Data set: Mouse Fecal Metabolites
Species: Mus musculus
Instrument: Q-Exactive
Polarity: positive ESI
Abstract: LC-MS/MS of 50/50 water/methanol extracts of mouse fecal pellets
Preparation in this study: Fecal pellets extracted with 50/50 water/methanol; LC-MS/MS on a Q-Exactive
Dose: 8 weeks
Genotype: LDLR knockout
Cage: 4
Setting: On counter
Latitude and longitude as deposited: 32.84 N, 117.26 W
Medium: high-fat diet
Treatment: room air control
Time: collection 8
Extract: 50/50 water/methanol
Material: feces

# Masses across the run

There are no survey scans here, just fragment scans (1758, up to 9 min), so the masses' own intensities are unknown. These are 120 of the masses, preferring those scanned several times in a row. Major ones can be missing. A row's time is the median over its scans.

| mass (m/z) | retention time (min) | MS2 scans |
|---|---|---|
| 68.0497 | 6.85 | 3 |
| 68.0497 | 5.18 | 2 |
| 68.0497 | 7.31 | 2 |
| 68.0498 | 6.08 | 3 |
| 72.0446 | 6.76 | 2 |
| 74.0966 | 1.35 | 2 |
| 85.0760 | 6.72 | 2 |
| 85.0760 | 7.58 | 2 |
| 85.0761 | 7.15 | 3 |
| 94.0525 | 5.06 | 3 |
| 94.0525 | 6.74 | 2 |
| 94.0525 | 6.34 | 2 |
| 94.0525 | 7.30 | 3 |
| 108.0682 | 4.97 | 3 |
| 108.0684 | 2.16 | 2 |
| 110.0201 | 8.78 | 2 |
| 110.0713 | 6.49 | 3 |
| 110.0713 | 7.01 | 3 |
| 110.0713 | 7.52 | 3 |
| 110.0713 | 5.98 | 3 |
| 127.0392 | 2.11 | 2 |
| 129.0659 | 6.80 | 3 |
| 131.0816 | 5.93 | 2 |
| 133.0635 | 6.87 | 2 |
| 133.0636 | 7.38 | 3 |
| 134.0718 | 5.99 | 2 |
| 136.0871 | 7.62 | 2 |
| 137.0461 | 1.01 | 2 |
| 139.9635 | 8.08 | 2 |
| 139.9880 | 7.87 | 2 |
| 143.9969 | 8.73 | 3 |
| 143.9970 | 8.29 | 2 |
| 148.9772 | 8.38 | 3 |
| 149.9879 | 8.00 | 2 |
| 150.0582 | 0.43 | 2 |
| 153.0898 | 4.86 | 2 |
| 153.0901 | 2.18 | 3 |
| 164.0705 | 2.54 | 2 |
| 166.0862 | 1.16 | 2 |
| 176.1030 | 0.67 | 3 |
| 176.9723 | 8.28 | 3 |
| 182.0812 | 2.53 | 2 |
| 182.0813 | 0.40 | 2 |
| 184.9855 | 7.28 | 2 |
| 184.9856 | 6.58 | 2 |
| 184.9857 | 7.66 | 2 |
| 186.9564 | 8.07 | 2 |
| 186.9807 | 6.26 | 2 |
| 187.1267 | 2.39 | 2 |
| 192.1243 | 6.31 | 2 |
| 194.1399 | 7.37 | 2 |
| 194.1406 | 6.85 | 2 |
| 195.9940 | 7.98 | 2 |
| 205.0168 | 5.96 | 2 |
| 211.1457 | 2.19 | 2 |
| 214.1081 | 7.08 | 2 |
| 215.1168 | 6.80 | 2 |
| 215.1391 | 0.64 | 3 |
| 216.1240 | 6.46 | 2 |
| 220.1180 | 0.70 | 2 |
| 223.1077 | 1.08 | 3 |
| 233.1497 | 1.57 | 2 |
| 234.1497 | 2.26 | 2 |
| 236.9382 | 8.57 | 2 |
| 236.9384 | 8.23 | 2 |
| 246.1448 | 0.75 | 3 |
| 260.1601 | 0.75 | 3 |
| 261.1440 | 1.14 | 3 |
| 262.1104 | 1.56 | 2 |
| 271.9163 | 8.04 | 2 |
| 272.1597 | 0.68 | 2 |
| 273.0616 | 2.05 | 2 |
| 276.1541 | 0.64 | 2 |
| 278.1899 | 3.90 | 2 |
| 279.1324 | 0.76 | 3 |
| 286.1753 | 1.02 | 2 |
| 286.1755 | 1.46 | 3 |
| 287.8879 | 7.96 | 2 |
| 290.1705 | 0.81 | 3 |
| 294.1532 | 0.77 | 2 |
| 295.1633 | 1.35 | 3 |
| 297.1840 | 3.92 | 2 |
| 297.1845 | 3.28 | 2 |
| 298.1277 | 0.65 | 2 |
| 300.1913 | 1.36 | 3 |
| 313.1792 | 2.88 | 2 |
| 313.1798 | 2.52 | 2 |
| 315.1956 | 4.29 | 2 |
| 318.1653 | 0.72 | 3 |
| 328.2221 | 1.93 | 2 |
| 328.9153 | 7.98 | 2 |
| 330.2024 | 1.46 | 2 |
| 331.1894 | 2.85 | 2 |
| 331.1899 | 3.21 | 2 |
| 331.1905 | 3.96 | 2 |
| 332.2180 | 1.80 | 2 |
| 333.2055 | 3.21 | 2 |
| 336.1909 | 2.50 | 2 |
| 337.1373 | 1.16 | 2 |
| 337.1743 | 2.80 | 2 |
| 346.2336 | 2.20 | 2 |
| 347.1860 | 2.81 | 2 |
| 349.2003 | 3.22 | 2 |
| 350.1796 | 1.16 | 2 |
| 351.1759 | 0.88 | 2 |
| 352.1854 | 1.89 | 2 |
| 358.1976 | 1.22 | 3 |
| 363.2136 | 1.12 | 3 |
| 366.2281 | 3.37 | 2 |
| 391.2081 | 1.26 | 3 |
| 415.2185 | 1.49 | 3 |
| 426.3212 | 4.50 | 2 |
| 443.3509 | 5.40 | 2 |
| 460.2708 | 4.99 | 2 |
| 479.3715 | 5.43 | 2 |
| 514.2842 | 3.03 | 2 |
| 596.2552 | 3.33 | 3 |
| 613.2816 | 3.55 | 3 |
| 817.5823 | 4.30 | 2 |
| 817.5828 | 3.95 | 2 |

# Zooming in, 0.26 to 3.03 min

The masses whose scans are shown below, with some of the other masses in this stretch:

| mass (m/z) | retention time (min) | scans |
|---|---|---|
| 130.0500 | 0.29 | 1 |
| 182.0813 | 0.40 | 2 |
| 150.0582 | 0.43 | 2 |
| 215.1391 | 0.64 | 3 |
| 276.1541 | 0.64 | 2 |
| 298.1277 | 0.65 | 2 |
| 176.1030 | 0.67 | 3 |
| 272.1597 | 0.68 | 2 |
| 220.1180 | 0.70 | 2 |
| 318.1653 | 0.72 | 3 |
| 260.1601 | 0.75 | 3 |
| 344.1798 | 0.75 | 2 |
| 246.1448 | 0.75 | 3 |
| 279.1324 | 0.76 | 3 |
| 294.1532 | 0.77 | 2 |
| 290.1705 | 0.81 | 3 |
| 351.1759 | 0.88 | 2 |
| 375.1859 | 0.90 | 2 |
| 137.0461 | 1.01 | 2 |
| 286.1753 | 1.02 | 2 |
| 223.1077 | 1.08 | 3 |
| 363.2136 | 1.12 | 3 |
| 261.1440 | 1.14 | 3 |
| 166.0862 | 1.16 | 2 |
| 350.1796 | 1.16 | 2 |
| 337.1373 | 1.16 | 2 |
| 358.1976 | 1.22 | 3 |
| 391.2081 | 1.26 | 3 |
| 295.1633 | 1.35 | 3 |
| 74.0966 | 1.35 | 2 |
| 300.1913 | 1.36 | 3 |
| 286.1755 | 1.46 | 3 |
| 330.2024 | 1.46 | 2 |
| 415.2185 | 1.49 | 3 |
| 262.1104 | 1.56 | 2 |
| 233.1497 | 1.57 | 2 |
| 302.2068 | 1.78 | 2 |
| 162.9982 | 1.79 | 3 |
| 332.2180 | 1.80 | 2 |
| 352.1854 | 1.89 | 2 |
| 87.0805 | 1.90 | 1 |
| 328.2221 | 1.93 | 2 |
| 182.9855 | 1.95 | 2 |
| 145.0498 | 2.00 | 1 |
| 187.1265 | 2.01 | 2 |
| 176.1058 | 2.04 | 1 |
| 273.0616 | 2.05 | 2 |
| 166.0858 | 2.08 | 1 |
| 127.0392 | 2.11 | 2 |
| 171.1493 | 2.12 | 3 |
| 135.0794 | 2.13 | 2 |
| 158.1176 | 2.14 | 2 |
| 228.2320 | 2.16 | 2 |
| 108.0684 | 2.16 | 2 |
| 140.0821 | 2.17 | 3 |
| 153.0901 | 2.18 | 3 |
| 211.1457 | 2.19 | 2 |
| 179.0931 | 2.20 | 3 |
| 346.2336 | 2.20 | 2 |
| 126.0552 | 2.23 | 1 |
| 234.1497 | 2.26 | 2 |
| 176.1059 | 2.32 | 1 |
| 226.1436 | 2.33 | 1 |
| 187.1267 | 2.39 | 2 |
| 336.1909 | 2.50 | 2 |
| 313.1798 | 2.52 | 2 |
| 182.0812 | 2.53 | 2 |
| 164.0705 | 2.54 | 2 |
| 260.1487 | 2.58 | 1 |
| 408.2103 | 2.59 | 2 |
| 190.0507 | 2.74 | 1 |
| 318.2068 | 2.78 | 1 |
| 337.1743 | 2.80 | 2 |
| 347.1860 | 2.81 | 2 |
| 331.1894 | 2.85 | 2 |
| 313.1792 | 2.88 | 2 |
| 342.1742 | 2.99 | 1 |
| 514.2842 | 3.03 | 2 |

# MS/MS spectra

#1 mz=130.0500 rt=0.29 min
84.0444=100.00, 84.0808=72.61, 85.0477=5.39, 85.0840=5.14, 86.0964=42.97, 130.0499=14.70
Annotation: [M+H]+ of C5H7NO3, probably Pyroglutamic acid, O=C1CCC(C(=O)O)N1.

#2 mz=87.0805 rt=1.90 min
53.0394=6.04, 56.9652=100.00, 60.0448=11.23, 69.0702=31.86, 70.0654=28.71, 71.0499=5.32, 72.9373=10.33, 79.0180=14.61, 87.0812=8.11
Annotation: Neutral losses: H2O to 69.0702. By mass alone: 71.0499 C4H7O+, 69.0702 C5H9+.

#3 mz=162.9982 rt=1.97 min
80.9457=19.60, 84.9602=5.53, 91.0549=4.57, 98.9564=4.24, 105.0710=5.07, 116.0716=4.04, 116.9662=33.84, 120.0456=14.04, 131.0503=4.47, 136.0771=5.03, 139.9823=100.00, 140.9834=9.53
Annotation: Reads as inorganic or metal-containing ion.

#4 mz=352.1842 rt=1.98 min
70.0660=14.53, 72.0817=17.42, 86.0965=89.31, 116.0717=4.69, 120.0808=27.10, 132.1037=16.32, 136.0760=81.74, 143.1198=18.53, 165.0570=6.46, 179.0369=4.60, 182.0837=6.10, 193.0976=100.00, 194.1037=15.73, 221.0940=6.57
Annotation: Tentatively Gly-Tyr-Ile, CCC(C)C(NC(=O)C(Cc1ccc(O)cc1)NC(=O)CN)C(=O)O or a related isomer (C17H25N3O5, [M+H]+).
Peak formulas, by exact mass:
- 193.0976 C10H13N2O2+
- 136.0760 C8H10NO+
- 120.0808 C8H10N+
- 86.0965 C5H12N+
- 72.0817 C4H10N+
- 70.0660 C4H8N+
Structure candidates for C17H25N3O5 [M+H]+, most likely first:
- Gly-Tyr-Ile, CCC(C)C(NC(=O)C(Cc1ccc(O)cc1)NC(=O)CN)C(=O)O (0.08)
- Gly-Tyr-Leu, CC(C)CC(NC(=O)C(Cc1ccc(O)cc1)NC(=O)CN)C(=O)O (0.05)
- Gly-Leu-Tyr, CC(C)CC(NC(=O)CN)C(=O)NC(Cc1ccc(O)cc1)C(=O)O (0.04)
- none of these (0.83)

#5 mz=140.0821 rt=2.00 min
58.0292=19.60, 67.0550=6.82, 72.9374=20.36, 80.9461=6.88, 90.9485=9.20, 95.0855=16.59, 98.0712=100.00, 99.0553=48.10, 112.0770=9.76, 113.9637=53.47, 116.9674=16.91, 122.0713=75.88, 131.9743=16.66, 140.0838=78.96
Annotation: Neutral losses: H2O to 122.0713, C2H2O to 98.0712. By mass alone: 99.0553 C4H7N2O+, 98.0712 C4H8N3+, 95.0855 C7H11+, 67.0550 C5H7+, 58.0292 C2H4NO+.

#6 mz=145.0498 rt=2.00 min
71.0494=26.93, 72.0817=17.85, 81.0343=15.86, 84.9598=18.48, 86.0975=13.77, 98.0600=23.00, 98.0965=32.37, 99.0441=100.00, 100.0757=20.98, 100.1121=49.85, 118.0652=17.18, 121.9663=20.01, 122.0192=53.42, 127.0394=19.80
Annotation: Neutral losses: H2O to 127.0394, CH2O2 to 99.0441, CH2O2 + H2O to 81.0343, C2H2O3 to 71.0494. By mass alone: 127.0394 C6H7O3+, 81.0343 C5H5O+, 71.0494 C4H7O+.

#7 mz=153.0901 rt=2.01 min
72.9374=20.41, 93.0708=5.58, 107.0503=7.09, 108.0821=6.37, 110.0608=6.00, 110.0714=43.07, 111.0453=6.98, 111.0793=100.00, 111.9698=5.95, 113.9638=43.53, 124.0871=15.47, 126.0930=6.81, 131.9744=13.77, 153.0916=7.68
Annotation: Tentative composition C9H13O2+. A better scan would help confirm this.

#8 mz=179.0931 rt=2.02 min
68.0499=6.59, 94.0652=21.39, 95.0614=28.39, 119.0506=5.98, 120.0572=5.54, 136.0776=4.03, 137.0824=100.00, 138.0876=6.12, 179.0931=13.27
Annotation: Ion C8H11N4O+, likely [M+H]+ of C8H10N4O; structure open.
Peak formulas, by exact mass:
- 179.0931 C8H11N4O+ (precursor)
- 137.0824 C6H9N4+
- 95.0614 C5H7N2+
- 94.0652 C6H8N+
- 68.0499 C4H6N+

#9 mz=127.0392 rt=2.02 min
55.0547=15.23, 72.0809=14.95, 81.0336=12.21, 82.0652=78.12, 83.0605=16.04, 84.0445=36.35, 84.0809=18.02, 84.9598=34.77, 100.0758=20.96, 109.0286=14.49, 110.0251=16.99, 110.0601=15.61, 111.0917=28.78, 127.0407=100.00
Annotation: Neutral losses: H2O to 109.0286, CH2O2 to 81.0336. By mass alone: 109.0286 C6H5O2+, 81.0336 C5H5O+, 55.0547 C4H7+.

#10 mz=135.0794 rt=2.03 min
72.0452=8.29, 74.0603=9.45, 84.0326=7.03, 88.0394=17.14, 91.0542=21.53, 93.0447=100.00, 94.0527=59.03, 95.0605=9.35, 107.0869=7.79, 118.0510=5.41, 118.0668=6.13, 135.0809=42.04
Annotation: By mass alone: 95.0605 C5H7N2+, 93.0447 C5H5N2+, 91.0542 C7H7+.

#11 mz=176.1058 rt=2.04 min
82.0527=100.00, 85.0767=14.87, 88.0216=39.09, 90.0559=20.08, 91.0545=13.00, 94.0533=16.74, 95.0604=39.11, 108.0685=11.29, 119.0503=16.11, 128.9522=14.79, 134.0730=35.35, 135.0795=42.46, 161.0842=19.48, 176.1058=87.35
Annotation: Tentative composition C11H14NO+. The call may need more than this one scan. Much of the strong signal is not assigned to this ion.

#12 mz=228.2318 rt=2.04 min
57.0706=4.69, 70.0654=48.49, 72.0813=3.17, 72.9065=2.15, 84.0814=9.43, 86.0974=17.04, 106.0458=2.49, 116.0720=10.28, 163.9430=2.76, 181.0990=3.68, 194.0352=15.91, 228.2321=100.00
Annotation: Tentative composition C14H30NO+.
Peak formulas, by exact mass:
- 228.2321 C14H30NO+ (precursor)
- 86.0974 C5H12N+
- 84.0814 C5H10N+
- 72.0813 C4H10N+
- 70.0654 C4H8N+
- 57.0706 C4H9+

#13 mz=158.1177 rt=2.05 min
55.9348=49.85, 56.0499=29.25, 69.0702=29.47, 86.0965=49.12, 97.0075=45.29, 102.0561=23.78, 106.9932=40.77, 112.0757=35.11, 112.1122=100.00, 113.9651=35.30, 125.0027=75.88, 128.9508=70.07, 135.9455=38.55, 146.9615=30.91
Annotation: Ion formula C8H16NO2+; adduct and structure open. A better scan would help confirm this. Much of the strong signal is not assigned to this ion.

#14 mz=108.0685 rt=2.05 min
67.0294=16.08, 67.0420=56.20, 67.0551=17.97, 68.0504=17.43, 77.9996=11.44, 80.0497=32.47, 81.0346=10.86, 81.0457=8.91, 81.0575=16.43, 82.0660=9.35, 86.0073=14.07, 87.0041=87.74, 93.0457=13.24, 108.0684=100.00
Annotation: Neutral losses: HCN to 81.0575. By mass alone: 80.0497 C5H6N+, 68.0504 C4H6N+, 67.0551 C5H7+, 67.0294 C3H3N2+.

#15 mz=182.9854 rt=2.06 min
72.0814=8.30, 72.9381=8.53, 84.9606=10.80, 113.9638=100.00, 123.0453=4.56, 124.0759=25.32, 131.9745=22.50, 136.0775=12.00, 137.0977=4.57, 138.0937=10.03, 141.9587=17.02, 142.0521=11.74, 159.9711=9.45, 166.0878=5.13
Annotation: Reads as iron adduct ion (FeC5H7N2O2+). A better scan would help confirm this.

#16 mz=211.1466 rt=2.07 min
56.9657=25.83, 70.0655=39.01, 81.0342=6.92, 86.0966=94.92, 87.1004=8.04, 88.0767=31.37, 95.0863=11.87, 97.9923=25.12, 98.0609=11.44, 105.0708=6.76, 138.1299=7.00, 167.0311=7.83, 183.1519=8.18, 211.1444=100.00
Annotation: By mass alone: 105.0708 C8H9+, 98.0609 C5H8NO+, 95.0863 C7H11+, 81.0342 C5H5O+.

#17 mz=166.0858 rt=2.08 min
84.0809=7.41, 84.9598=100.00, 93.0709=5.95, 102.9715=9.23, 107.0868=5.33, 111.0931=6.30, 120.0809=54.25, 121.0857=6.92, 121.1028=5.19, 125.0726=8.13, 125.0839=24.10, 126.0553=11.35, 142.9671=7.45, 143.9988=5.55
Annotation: Ion formula C9H12NO2+; adduct and structure open. Much of the strong signal is not assigned to this ion.

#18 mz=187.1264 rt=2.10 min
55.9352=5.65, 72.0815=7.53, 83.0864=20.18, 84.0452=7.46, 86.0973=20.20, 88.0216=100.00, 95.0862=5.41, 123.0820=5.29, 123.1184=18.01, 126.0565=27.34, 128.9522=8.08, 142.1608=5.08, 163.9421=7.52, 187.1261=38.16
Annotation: Tentative composition C9H19N2S+. The call may need more than this one scan.
Peak formulas, by exact mass:
- 187.1261 C9H19N2S+ (precursor)
- 95.0862 C7H11+
- 88.0216 C3H6NS+
- 86.0973 C5H12N+
- 83.0864 C6H11+
- 72.0815 C4H10N+
Structure candidates for C9H18N2S [M+H]+, most likely first:
- 3-cyclohexyl-1,1-dimethylthiourea, CN(C)C(=S)NC1CCCCC1 (0.41)
- none of these (0.59)

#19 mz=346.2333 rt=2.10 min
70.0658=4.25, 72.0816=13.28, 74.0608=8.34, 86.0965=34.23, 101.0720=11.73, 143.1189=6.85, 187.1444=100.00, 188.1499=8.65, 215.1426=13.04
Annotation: Ion C16H32N3O5+, likely [M+H]+ of C16H31N3O5; structure open. Class: Polypeptides.
Peak formulas, by exact mass:
- 215.1426 C15H19O+
- 187.1444 C9H19N2O2+
- 143.1189 C7H15N2O+
- 86.0965 C5H12N+
- 74.0608 C3H8NO+
- 72.0816 C4H10N+
- 70.0658 C4H8N+
Structure candidates for C16H31N3O5 [M+H]+, most likely first:
- Thr-Ile-Ile, CCC(C)C(NC(=O)C(NC(=O)C(N)C(C)O)C(C)CC)C(=O)O (0.13)
- Thr-Ile-Leu, CCC(C)C(NC(=O)C(N)C(C)O)C(=O)NC(CC(C)C)C(=O)O (0.07)
- Thr-Leu-Ile, CCC(C)C(NC(=O)C(CC(C)C)NC(=O)C(N)C(C)O)C(=O)O (0.05)
- none of these (0.75)

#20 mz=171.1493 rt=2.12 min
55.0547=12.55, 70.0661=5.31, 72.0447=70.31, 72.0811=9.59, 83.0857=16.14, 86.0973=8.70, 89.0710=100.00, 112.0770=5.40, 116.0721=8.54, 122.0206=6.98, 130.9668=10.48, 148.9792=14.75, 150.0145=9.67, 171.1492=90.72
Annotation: [M+H]+ of C9H18N2O; best candidate, uncertain: 3-Cyclohexyl-1,1-dimethylurea, CN(C)C(=O)NC1CCCCC1.
Peak formulas, by exact mass:
- 171.1492 C9H19N2O+ (precursor)
- 89.0710 C3H9N2O+
- 86.0973 C5H12N+
- 83.0857 C6H11+
- 72.0811 C4H10N+
- 72.0447 C3H6NO+
- 70.0661 C4H8N+
- 55.0547 C4H7+
Structure candidates for C9H18N2O [M+H]+, most likely first:
- 3-Cyclohexyl-1,1-dimethylurea, CN(C)C(=O)NC1CCCCC1 (0.61)
- none of these (0.39)

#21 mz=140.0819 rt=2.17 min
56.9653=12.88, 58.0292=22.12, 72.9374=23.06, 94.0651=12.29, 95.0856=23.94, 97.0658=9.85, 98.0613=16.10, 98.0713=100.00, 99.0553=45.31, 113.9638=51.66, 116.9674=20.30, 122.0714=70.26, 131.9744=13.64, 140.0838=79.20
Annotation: Neutral losses: H2O to 122.0714, C2H2O to 98.0713. By mass alone: 99.0553 C4H7N2O+, 95.0856 C7H11+, 94.0651 C6H8N+, 58.0292 C2H4NO+.

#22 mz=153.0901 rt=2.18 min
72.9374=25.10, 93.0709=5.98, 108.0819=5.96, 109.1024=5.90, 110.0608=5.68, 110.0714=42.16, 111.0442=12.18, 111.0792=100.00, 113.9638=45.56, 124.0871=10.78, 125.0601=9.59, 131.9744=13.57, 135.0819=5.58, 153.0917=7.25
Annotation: Ion formula C9H13O2+; adduct and structure open. A better scan would help confirm this.

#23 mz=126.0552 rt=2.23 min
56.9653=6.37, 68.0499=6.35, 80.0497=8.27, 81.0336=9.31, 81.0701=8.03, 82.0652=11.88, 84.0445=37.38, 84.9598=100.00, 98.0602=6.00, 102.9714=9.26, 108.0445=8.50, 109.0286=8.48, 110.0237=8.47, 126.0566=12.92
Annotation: Tentative composition C6H8NO2+. Much of the strong signal is not assigned to this ion.

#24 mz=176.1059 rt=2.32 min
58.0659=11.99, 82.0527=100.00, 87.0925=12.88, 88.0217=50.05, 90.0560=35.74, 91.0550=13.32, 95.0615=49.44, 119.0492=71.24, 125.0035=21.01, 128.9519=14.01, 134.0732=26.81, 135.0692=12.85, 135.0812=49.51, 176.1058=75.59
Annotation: Tentative composition C11H14NO+. The call may need more than this one scan.

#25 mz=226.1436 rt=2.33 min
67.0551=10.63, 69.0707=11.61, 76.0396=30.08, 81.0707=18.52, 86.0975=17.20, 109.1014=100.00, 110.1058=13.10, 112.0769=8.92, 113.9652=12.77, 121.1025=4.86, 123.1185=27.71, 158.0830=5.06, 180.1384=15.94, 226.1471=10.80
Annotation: Ion formula C12H20NO3+; adduct and structure open. A better scan would help confirm this.
Peak formulas, by exact mass:
- 180.1384 C11H18NO+
- 109.1014 C8H13+
- 81.0707 C6H9+
- 76.0396 C2H6NO2+
- 69.0707 C5H9+
- 67.0551 C5H7+

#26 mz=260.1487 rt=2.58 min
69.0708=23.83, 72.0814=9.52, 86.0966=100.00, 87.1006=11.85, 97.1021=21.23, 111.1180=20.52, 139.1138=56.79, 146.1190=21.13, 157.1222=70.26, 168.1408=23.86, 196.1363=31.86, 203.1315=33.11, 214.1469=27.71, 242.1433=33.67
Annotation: Ion formula C12H22NO5+; adduct and structure open. A better scan would help confirm this.

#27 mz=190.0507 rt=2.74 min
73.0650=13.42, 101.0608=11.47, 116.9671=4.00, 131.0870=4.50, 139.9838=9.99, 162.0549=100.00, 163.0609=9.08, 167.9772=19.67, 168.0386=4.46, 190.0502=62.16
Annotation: Ion C10H8NO3+, likely [M+H]+ of C10H7NO3; structure open. A better scan would help confirm this.
Peak formulas, by exact mass:
- 190.0502 C10H8NO3+ (precursor)
- 162.0549 C9H8NO2+
Structure candidates for C10H7NO3 [M+H]+, most likely first:
- Kynurenic acid, O=C(O)c1cc(=O)c2ccccc2[nH]1 (0.09)
- 8-hydroxy-2-quinolinecarboxylic acid, O=C(O)c1ccc2cccc(O)c2n1 (0.07)
- (8-hydroxyquinolin-2-yl) formate, O=COc1ccc2cccc(O)c2n1 (0.06)
- none of these (0.78)

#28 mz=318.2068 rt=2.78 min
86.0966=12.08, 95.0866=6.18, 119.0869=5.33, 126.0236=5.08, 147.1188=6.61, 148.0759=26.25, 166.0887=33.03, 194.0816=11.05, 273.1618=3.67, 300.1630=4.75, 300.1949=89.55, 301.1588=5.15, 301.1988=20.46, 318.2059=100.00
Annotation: Ion formula C19H28NO3+; adduct and structure open. A better scan would help confirm this.
Peak formulas, by exact mass:
- 318.2059 C19H28NO3+ (precursor)
- 300.1949 C19H26NO2+
- 194.0816 C10H12NO3+
- 148.0759 C9H10NO+
- 86.0966 C5H12N+

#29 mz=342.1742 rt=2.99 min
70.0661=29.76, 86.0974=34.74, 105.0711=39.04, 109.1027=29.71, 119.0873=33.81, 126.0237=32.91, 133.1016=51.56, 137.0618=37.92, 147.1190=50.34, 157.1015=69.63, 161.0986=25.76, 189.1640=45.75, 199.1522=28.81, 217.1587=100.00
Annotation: By mass alone: 157.1015 C12H13+, 133.1016 C10H13+.

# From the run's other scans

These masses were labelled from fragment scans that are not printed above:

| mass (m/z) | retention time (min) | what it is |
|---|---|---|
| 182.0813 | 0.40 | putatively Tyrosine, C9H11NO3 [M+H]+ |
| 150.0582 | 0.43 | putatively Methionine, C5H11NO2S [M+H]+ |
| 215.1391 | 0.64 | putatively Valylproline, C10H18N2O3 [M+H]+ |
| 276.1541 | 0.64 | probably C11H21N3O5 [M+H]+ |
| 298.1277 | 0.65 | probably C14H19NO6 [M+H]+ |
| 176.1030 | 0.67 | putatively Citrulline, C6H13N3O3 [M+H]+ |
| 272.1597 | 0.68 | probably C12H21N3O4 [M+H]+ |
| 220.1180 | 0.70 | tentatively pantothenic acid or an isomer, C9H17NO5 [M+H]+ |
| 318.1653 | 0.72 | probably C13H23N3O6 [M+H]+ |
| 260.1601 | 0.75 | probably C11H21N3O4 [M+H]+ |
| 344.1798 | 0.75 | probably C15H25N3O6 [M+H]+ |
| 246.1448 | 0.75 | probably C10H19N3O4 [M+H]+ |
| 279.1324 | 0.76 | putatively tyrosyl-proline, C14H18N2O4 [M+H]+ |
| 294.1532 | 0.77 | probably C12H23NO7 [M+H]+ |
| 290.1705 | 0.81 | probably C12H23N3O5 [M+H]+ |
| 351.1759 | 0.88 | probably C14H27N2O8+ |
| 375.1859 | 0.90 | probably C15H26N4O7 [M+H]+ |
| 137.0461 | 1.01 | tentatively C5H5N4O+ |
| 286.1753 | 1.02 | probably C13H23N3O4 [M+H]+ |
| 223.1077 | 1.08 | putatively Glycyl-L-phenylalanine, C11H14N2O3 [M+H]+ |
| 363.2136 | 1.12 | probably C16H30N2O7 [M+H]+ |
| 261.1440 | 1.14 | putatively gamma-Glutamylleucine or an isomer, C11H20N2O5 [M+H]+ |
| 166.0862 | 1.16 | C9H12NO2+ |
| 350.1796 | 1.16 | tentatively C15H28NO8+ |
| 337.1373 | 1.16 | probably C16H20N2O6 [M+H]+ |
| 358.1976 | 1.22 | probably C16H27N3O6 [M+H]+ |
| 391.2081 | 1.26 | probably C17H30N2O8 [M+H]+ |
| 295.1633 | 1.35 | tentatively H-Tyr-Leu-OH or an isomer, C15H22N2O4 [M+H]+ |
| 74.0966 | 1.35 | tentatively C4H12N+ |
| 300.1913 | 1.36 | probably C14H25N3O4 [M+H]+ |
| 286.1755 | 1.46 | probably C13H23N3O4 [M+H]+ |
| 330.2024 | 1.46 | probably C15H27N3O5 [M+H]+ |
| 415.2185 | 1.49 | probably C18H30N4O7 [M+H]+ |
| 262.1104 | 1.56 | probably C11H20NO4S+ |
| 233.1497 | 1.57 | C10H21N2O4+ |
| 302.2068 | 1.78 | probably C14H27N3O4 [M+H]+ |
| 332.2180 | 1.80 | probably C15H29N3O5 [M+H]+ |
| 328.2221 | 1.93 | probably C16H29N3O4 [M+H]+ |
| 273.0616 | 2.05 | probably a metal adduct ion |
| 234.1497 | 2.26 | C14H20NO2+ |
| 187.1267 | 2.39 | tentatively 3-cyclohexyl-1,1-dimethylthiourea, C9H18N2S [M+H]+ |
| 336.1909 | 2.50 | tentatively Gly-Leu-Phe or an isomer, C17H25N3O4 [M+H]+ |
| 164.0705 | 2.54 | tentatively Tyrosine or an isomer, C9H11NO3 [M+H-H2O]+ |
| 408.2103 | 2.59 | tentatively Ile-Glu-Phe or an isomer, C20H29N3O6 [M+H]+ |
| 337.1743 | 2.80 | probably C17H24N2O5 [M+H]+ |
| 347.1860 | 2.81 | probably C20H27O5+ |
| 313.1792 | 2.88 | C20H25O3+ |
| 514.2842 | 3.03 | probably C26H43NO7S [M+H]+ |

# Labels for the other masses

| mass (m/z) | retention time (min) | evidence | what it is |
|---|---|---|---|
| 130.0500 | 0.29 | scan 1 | likely Pyroglutamic acid, C5H7NO3 [M+H]+ |
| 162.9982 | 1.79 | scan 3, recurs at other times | probably an inorganic or metal-containing ion (perhaps background, or a peak's tail) |
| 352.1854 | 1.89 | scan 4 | tentatively Gly-Tyr-Ile or an isomer, C17H25N3O5 [M+H]+ |
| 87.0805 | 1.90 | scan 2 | unassigned |
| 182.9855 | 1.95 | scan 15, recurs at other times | probably an iron adduct ion (perhaps background, or a peak's tail) |
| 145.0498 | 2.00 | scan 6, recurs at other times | unassigned (perhaps background, or a peak's tail) |
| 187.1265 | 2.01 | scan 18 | tentatively C9H19N2S+ |
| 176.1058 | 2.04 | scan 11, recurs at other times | tentatively C11H14NO+ (the spectrum may be mixed) (perhaps background, or a peak's tail) |
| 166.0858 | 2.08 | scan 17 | probably C9H12NO2+ (the spectrum may be mixed) |
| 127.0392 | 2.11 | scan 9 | unassigned |
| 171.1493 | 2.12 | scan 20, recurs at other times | tentatively 3-Cyclohexyl-1,1-dimethylurea, C9H18N2O [M+H]+ (perhaps background, or a peak's tail) |
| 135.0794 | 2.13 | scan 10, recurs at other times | unassigned (perhaps background, or a peak's tail) |
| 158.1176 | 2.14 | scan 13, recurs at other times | probably C8H16NO2+ (the spectrum may be mixed) (perhaps background, or a peak's tail) |
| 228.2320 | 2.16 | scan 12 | tentatively C14H30NO+ |
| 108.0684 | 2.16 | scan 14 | unassigned |
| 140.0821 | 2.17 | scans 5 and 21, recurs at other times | unassigned (perhaps background, or a peak's tail) |
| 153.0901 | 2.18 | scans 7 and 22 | tentatively C9H13O2+ |
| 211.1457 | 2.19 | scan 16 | unassigned |
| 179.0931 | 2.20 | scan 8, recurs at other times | probably C8H10N4O [M+H]+ (perhaps background, or a peak's tail) |
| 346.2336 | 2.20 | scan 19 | probably C16H31N3O5 [M+H]+ |
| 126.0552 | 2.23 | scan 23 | tentatively C6H8NO2+ (the spectrum may be mixed) |
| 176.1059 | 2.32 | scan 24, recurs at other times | tentatively C11H14NO+ (perhaps background, or a peak's tail) |
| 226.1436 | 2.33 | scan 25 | probably C12H20NO3+ |
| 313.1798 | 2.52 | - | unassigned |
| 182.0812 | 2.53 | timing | probably [M+H]+ of the molecule that gives 164.0705 (tentatively Tyrosine or an isomer) |
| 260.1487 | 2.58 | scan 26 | probably C12H22NO5+ |
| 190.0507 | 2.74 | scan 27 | probably C10H7NO3 [M+H]+ |
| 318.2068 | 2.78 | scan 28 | probably C19H28NO3+ |
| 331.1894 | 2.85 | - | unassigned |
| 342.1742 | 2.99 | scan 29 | unassigned |

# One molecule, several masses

- At 2.54 min, 2 masses probably come from one molecule, tentatively Tyrosine or an isomer (C9H11NO3): 164.0705 [M+H-H2O]+ and 182.0812 [M+H]+.